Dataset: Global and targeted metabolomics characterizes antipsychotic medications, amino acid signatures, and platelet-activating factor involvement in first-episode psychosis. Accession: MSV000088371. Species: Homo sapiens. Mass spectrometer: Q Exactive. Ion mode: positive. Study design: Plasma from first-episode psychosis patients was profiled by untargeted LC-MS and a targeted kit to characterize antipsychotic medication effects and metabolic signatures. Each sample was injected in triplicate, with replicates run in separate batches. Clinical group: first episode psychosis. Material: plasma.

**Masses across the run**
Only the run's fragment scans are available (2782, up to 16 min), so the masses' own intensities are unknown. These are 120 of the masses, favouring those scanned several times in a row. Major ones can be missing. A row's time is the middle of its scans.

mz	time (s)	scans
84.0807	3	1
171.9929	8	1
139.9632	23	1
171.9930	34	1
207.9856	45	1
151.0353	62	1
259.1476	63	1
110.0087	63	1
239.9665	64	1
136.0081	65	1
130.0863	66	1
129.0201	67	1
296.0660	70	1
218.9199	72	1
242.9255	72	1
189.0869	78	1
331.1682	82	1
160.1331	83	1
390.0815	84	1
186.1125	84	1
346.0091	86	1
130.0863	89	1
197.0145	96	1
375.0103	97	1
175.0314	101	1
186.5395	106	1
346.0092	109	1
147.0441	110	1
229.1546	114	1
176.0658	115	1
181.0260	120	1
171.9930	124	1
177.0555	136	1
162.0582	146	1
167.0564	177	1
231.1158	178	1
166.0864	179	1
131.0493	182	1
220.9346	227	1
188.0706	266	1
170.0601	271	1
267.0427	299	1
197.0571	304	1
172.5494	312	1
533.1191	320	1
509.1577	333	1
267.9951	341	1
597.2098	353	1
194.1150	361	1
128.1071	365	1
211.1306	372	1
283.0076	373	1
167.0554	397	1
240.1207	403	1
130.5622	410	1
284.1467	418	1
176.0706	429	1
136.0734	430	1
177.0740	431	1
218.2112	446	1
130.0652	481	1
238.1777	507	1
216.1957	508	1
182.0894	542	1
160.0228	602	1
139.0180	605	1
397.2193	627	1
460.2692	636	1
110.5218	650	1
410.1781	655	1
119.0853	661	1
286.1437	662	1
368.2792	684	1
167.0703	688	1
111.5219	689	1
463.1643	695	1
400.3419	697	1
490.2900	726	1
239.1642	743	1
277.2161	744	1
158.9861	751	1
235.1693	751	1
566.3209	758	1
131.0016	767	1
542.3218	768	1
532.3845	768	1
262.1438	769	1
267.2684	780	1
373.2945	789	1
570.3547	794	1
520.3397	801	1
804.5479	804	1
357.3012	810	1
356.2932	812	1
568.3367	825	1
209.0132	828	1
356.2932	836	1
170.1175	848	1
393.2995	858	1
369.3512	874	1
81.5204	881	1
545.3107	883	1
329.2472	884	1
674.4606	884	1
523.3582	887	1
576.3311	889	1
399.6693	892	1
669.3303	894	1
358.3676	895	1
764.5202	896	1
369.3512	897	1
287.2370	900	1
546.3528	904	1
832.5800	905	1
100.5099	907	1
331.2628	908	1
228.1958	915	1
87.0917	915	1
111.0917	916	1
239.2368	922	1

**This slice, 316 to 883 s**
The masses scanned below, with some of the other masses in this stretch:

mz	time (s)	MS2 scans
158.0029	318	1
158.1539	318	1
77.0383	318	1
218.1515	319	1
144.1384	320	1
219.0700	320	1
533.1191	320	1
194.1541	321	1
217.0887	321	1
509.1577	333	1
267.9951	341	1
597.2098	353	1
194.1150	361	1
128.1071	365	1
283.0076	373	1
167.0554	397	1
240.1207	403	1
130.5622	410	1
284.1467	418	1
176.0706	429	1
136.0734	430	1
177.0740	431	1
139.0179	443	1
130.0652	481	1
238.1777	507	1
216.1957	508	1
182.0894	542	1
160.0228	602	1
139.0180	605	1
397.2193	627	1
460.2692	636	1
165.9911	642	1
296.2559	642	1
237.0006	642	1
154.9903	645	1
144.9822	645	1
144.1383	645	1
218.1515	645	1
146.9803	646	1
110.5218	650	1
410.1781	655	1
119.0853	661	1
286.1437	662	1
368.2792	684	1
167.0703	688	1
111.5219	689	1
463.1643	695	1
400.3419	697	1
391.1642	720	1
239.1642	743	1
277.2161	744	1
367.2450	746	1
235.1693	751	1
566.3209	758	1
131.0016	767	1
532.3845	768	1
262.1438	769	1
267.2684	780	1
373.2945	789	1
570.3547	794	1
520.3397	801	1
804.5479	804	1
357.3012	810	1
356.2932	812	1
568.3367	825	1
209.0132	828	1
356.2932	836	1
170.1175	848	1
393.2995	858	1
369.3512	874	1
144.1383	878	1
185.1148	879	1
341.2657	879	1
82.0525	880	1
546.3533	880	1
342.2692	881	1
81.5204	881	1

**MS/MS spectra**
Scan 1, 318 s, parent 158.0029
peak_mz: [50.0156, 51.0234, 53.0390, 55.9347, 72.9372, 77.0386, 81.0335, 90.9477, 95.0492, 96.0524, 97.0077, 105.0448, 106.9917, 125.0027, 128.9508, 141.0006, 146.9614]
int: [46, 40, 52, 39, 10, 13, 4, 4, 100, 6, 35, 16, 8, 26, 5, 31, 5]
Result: Unassigned.

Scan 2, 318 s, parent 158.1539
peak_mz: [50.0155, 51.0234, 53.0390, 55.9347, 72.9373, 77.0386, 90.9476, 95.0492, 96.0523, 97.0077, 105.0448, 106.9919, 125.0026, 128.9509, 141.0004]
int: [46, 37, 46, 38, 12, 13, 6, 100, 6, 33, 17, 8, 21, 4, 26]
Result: Ion formula probably C9H20NO+. The call may need more than this one scan. Much of the strong signal is not assigned to this ion.

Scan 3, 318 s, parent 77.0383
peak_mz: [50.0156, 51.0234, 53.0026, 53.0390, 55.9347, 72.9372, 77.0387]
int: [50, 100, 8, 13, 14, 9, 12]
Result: Ion formula probably C6H5+. Confidence 0.67.
Fragment ions:
  77.0387 C6H5+ precursor
  51.0234 C4H3+
  50.0156 C4H2+•

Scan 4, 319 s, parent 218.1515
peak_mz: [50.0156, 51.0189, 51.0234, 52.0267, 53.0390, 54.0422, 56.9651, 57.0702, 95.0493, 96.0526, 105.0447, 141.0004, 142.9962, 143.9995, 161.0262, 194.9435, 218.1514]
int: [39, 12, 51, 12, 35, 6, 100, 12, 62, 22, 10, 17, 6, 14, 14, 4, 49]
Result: The ion is C12H21NNaO+. This ion alone may not settle the call.

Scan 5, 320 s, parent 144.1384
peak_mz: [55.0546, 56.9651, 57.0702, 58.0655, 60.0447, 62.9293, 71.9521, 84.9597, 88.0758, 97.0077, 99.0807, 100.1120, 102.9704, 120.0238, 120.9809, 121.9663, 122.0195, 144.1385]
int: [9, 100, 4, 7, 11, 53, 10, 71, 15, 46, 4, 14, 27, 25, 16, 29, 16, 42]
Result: C8H18NO+; most likely C8H17NO as [M+H]+. No structure assigned. Much of the strong signal is not assigned to this ion.

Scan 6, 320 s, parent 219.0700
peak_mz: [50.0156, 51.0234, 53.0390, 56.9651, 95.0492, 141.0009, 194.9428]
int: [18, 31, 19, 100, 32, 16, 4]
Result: By mass alone: 95.0492 C6H7O+, 53.0390 C4H5+, 51.0234 C4H3+.

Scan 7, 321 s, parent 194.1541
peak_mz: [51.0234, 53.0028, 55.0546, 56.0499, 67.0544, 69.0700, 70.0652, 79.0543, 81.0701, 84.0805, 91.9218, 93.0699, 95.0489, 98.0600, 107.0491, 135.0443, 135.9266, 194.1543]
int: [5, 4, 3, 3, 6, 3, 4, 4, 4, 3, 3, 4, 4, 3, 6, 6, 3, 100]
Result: Ion formula probably C12H20NO+. Confidence 0.75.
Fragment ions:
  194.1543 C12H20NO+ precursor
  107.0491 C7H7O+
  98.0600 C5H8NO+
  95.0489 C6H7O+
  93.0699 C7H9+
  84.0805 C5H10N+
  81.0701 C6H9+
  79.0543 C6H7+
  70.0652 C4H8N+
  69.0700 C5H9+
  67.0544 C5H7+
  56.0499 C3H6N+
  55.0546 C4H7+
  53.0028 C3HO+
  51.0234 C4H3+

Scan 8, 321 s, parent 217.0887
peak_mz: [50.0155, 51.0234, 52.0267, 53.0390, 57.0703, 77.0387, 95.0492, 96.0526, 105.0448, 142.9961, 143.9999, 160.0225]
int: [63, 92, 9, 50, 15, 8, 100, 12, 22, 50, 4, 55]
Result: By mass alone: 95.0492 C6H7O+, 57.0703 C4H9+, 53.0390 C4H5+, 51.0234 C4H3+. Candidate ion formulas, none certain: C10H17O3S+, score 0.22.

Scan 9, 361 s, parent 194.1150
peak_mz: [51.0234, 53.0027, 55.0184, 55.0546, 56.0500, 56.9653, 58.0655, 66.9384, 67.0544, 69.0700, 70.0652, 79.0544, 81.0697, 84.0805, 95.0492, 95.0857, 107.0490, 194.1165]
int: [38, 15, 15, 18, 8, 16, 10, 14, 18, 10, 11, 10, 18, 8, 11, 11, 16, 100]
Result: The ion is C9H17NNaO2+. This ion alone may not settle the call. Confidence 0.96.
Fragment ions:
  194.1165 C9H17NNaO2+ precursor
  107.0490 C7H7O+
  95.0857 C7H11+
  95.0492 C6H7O+
  84.0805 C5H10N+
  81.0697 C6H9+
  79.0544 C6H7+
  70.0652 C4H8N+
  69.0700 C5H9+
  67.0544 C5H7+
  58.0655 C3H8N+
  56.0500 C3H6N+
  55.0546 C4H7+
  55.0184 C3H3O+
  53.0027 C3HO+
  51.0234 C4H3+

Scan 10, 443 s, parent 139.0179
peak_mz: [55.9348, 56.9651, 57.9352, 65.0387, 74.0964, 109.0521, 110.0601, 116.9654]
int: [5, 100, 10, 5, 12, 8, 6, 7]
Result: Unknown.

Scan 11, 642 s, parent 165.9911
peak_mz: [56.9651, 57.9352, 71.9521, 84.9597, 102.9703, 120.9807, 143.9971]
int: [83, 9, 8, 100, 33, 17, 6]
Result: Likely inorganic or metal-containing ion. Confidence 0.80.

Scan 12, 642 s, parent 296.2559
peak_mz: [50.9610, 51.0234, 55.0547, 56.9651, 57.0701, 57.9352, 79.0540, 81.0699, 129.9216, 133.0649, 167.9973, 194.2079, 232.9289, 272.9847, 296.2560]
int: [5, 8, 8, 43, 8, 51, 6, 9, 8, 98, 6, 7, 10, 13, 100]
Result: The ion is C16H35NNaO2+. This ion alone may not settle the call.

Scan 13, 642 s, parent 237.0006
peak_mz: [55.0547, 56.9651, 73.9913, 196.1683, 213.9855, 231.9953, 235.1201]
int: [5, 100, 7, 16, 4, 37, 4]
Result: Reads as calcium adduct ion (CaC8H9N2O2S+). Confidence 0.56.

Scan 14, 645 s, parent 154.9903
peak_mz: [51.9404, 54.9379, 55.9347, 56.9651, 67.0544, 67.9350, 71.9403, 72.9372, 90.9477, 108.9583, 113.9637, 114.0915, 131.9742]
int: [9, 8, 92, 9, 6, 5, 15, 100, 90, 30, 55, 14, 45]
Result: Likely inorganic or metal-containing ion. Confidence 0.80.

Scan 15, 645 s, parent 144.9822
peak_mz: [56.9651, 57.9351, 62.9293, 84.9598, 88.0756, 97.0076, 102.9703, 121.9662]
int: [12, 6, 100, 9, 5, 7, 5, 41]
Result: Likely inorganic or metal-containing ion. Confidence 0.80.

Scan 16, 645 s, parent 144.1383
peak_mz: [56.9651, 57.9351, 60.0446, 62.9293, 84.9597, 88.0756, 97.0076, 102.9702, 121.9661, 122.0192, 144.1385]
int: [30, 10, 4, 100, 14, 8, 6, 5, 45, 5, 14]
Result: The ion is C8H18NO+. Much of the strong signal is not assigned to this ion.

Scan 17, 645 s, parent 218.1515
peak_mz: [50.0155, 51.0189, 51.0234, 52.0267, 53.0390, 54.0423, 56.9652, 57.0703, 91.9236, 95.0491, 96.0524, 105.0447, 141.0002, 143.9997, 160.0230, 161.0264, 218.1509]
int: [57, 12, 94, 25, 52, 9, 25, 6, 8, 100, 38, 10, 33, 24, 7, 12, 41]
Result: By mass alone: 95.0491 C6H7O+, 57.0703 C4H9+, 53.0390 C4H5+, 51.0234 C4H3+.

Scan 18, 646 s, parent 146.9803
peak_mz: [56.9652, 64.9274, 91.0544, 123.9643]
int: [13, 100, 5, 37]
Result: Likely inorganic or metal-containing ion. Confidence 0.80.

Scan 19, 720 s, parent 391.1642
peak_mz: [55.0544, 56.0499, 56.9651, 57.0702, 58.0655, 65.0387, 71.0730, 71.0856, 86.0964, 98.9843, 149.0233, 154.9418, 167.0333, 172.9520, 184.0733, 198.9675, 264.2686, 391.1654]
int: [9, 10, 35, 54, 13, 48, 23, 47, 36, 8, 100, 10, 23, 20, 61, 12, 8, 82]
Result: By mass alone: 86.0964 C5H12N+, 71.0856 C5H11+, 65.0387 C5H5+, 58.0655 C3H8N+, 57.0702 C4H9+, 56.0499 C3H6N+, 55.0544 C4H7+. Candidate ion formulas, none certain: C23H23N2O4+, score 0.19. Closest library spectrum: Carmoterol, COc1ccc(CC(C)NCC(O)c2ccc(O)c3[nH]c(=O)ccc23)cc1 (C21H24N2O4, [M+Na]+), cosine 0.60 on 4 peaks; too weak to name it.

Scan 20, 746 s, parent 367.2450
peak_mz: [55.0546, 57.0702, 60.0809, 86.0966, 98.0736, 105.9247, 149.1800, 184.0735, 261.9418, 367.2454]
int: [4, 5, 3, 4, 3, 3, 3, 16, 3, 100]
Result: By mass alone: 86.0966 C5H12N+, 60.0809 C3H10N+, 57.0702 C4H9+, 55.0546 C4H7+.

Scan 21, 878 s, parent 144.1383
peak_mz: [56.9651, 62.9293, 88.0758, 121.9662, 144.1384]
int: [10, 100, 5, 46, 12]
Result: Ion formula probably C8H18NO+. The call may need more than this one scan. Much of the strong signal is not assigned to this ion.

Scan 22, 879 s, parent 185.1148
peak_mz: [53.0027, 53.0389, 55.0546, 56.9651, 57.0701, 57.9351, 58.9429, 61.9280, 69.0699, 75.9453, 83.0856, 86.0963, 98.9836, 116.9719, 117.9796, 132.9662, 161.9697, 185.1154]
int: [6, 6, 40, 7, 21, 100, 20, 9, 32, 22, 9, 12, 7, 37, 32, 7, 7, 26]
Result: By mass alone: 57.0701 C4H9+.

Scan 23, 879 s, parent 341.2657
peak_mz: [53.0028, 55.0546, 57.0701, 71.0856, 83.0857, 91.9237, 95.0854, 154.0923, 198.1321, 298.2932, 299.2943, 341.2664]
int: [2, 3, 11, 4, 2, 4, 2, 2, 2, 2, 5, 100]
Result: Likely Triethylene Glycol Monododecyl Ether, CCCCCCCCCCCCOCCOCCOCCO or a close isomer (C18H38O4, [M+Na]+). Confidence 0.72. Class: Organooxygen compounds. This ion alone may not settle the call.
Fragment ions:
  341.2664 C18H38NaO4+ precursor
  95.0854 C7H11+
  83.0857 C6H11+
  71.0856 C5H11+
  57.0701 C4H9+
  55.0546 C4H7+
  53.0028 C3HO+

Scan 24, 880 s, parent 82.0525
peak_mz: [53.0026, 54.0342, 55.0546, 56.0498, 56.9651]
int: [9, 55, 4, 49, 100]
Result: By mass alone: 54.0342 C3H4N+.

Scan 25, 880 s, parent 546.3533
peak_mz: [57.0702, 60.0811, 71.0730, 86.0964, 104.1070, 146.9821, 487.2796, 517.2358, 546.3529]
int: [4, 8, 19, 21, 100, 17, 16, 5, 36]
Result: C26H54NNaO7P+; most likely C26H54NO7P as [M+Na]+. No structure assigned. Confidence 0.98.
Fragment ions:
  546.3529 C26H54NNaO7P+ precursor
  487.2796 C23H45NaO7P+
  146.9821 C2H5NaO4P+
  104.1070 C5H14NO+
  86.0964 C5H12N+
  60.0811 C3H10N+
  57.0702 C4H9+

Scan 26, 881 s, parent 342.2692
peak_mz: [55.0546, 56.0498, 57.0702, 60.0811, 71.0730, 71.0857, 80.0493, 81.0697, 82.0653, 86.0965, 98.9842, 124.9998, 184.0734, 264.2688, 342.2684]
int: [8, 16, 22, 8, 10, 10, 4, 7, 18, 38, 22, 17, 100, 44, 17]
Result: By mass alone: 86.0965 C5H12N+, 82.0653 C5H8N+, 81.0697 C6H9+, 71.0857 C5H11+, 60.0811 C3H10N+, 57.0702 C4H9+, 56.0498 C3H6N+, 55.0546 C4H7+.

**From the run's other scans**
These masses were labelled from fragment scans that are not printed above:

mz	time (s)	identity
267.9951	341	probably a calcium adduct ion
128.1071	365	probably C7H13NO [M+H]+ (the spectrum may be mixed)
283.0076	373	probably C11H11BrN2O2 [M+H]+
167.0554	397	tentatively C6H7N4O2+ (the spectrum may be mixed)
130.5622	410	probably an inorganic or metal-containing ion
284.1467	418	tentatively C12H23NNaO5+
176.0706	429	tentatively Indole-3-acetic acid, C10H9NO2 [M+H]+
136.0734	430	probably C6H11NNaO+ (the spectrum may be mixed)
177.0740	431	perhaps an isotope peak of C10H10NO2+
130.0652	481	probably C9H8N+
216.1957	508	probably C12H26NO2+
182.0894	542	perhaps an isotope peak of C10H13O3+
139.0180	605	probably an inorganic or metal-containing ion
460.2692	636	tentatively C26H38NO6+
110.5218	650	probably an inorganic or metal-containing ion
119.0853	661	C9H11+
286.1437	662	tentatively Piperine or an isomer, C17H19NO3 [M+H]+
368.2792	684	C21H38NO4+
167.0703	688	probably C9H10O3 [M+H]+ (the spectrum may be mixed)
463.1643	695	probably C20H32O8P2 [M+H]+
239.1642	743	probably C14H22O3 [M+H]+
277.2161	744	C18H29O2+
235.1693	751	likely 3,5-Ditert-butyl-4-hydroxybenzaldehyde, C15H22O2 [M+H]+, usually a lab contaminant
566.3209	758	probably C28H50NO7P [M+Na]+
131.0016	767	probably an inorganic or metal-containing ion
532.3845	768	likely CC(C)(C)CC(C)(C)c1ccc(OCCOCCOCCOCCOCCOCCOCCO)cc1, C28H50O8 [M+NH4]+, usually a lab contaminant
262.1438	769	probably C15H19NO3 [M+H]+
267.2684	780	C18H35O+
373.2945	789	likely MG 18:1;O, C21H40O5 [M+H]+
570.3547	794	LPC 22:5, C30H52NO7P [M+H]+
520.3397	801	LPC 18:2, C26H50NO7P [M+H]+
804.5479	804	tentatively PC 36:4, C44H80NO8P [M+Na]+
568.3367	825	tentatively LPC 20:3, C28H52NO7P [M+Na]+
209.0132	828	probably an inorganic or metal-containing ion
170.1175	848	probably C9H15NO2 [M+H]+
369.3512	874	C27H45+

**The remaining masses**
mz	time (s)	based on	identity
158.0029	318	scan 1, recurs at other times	unknown (perhaps background, or a peak's tail)
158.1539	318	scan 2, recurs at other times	tentatively C9H20NO+ (the spectrum may be mixed) (perhaps background, or a peak's tail)
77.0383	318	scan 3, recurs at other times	tentatively C6H5+ (perhaps background, or a peak's tail)
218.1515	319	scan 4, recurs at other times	probably C12H21NNaO+ (perhaps background, or a peak's tail)
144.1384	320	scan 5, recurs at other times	probably C8H17NO [M+H]+ (the spectrum may be mixed) (perhaps background, or a peak's tail)
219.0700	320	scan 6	unknown
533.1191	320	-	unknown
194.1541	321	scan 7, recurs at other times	tentatively C12H20NO+ (perhaps background, or a peak's tail)
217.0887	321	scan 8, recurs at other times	unknown (perhaps background, or a peak's tail)
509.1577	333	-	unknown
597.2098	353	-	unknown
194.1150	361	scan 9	probably C9H17NNaO2+
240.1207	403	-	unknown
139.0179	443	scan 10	unknown
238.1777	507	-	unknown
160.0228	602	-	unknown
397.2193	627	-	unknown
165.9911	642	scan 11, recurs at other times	probably an inorganic or metal-containing ion (perhaps background, or a peak's tail)
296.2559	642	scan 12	probably C16H35NNaO2+
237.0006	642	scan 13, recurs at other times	probably a calcium adduct ion (perhaps background, or a peak's tail)
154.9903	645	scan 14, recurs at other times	probably an inorganic or metal-containing ion (perhaps background, or a peak's tail)
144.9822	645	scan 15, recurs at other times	probably an inorganic or metal-containing ion (perhaps background, or a peak's tail)
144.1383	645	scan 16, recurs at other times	probably C8H18NO+ (the spectrum may be mixed) (perhaps background, or a peak's tail)
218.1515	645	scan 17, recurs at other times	unknown (perhaps background, or a peak's tail)
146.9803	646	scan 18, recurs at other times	probably an inorganic or metal-containing ion (perhaps background, or a peak's tail)
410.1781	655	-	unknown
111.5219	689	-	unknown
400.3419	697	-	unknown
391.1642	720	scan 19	unknown
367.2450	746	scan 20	unknown
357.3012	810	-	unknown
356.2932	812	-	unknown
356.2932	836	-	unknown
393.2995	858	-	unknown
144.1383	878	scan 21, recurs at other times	tentatively C8H18NO+ (the spectrum may be mixed) (perhaps background, or a peak's tail)
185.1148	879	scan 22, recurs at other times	unknown (perhaps background, or a peak's tail)
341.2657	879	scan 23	likely Triethylene Glycol Monododecyl Ether or an isomer, C18H38O4 [M+Na]+, usually a lab contaminant
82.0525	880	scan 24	unknown
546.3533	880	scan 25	probably C26H54NO7P [M+Na]+
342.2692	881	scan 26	unknown
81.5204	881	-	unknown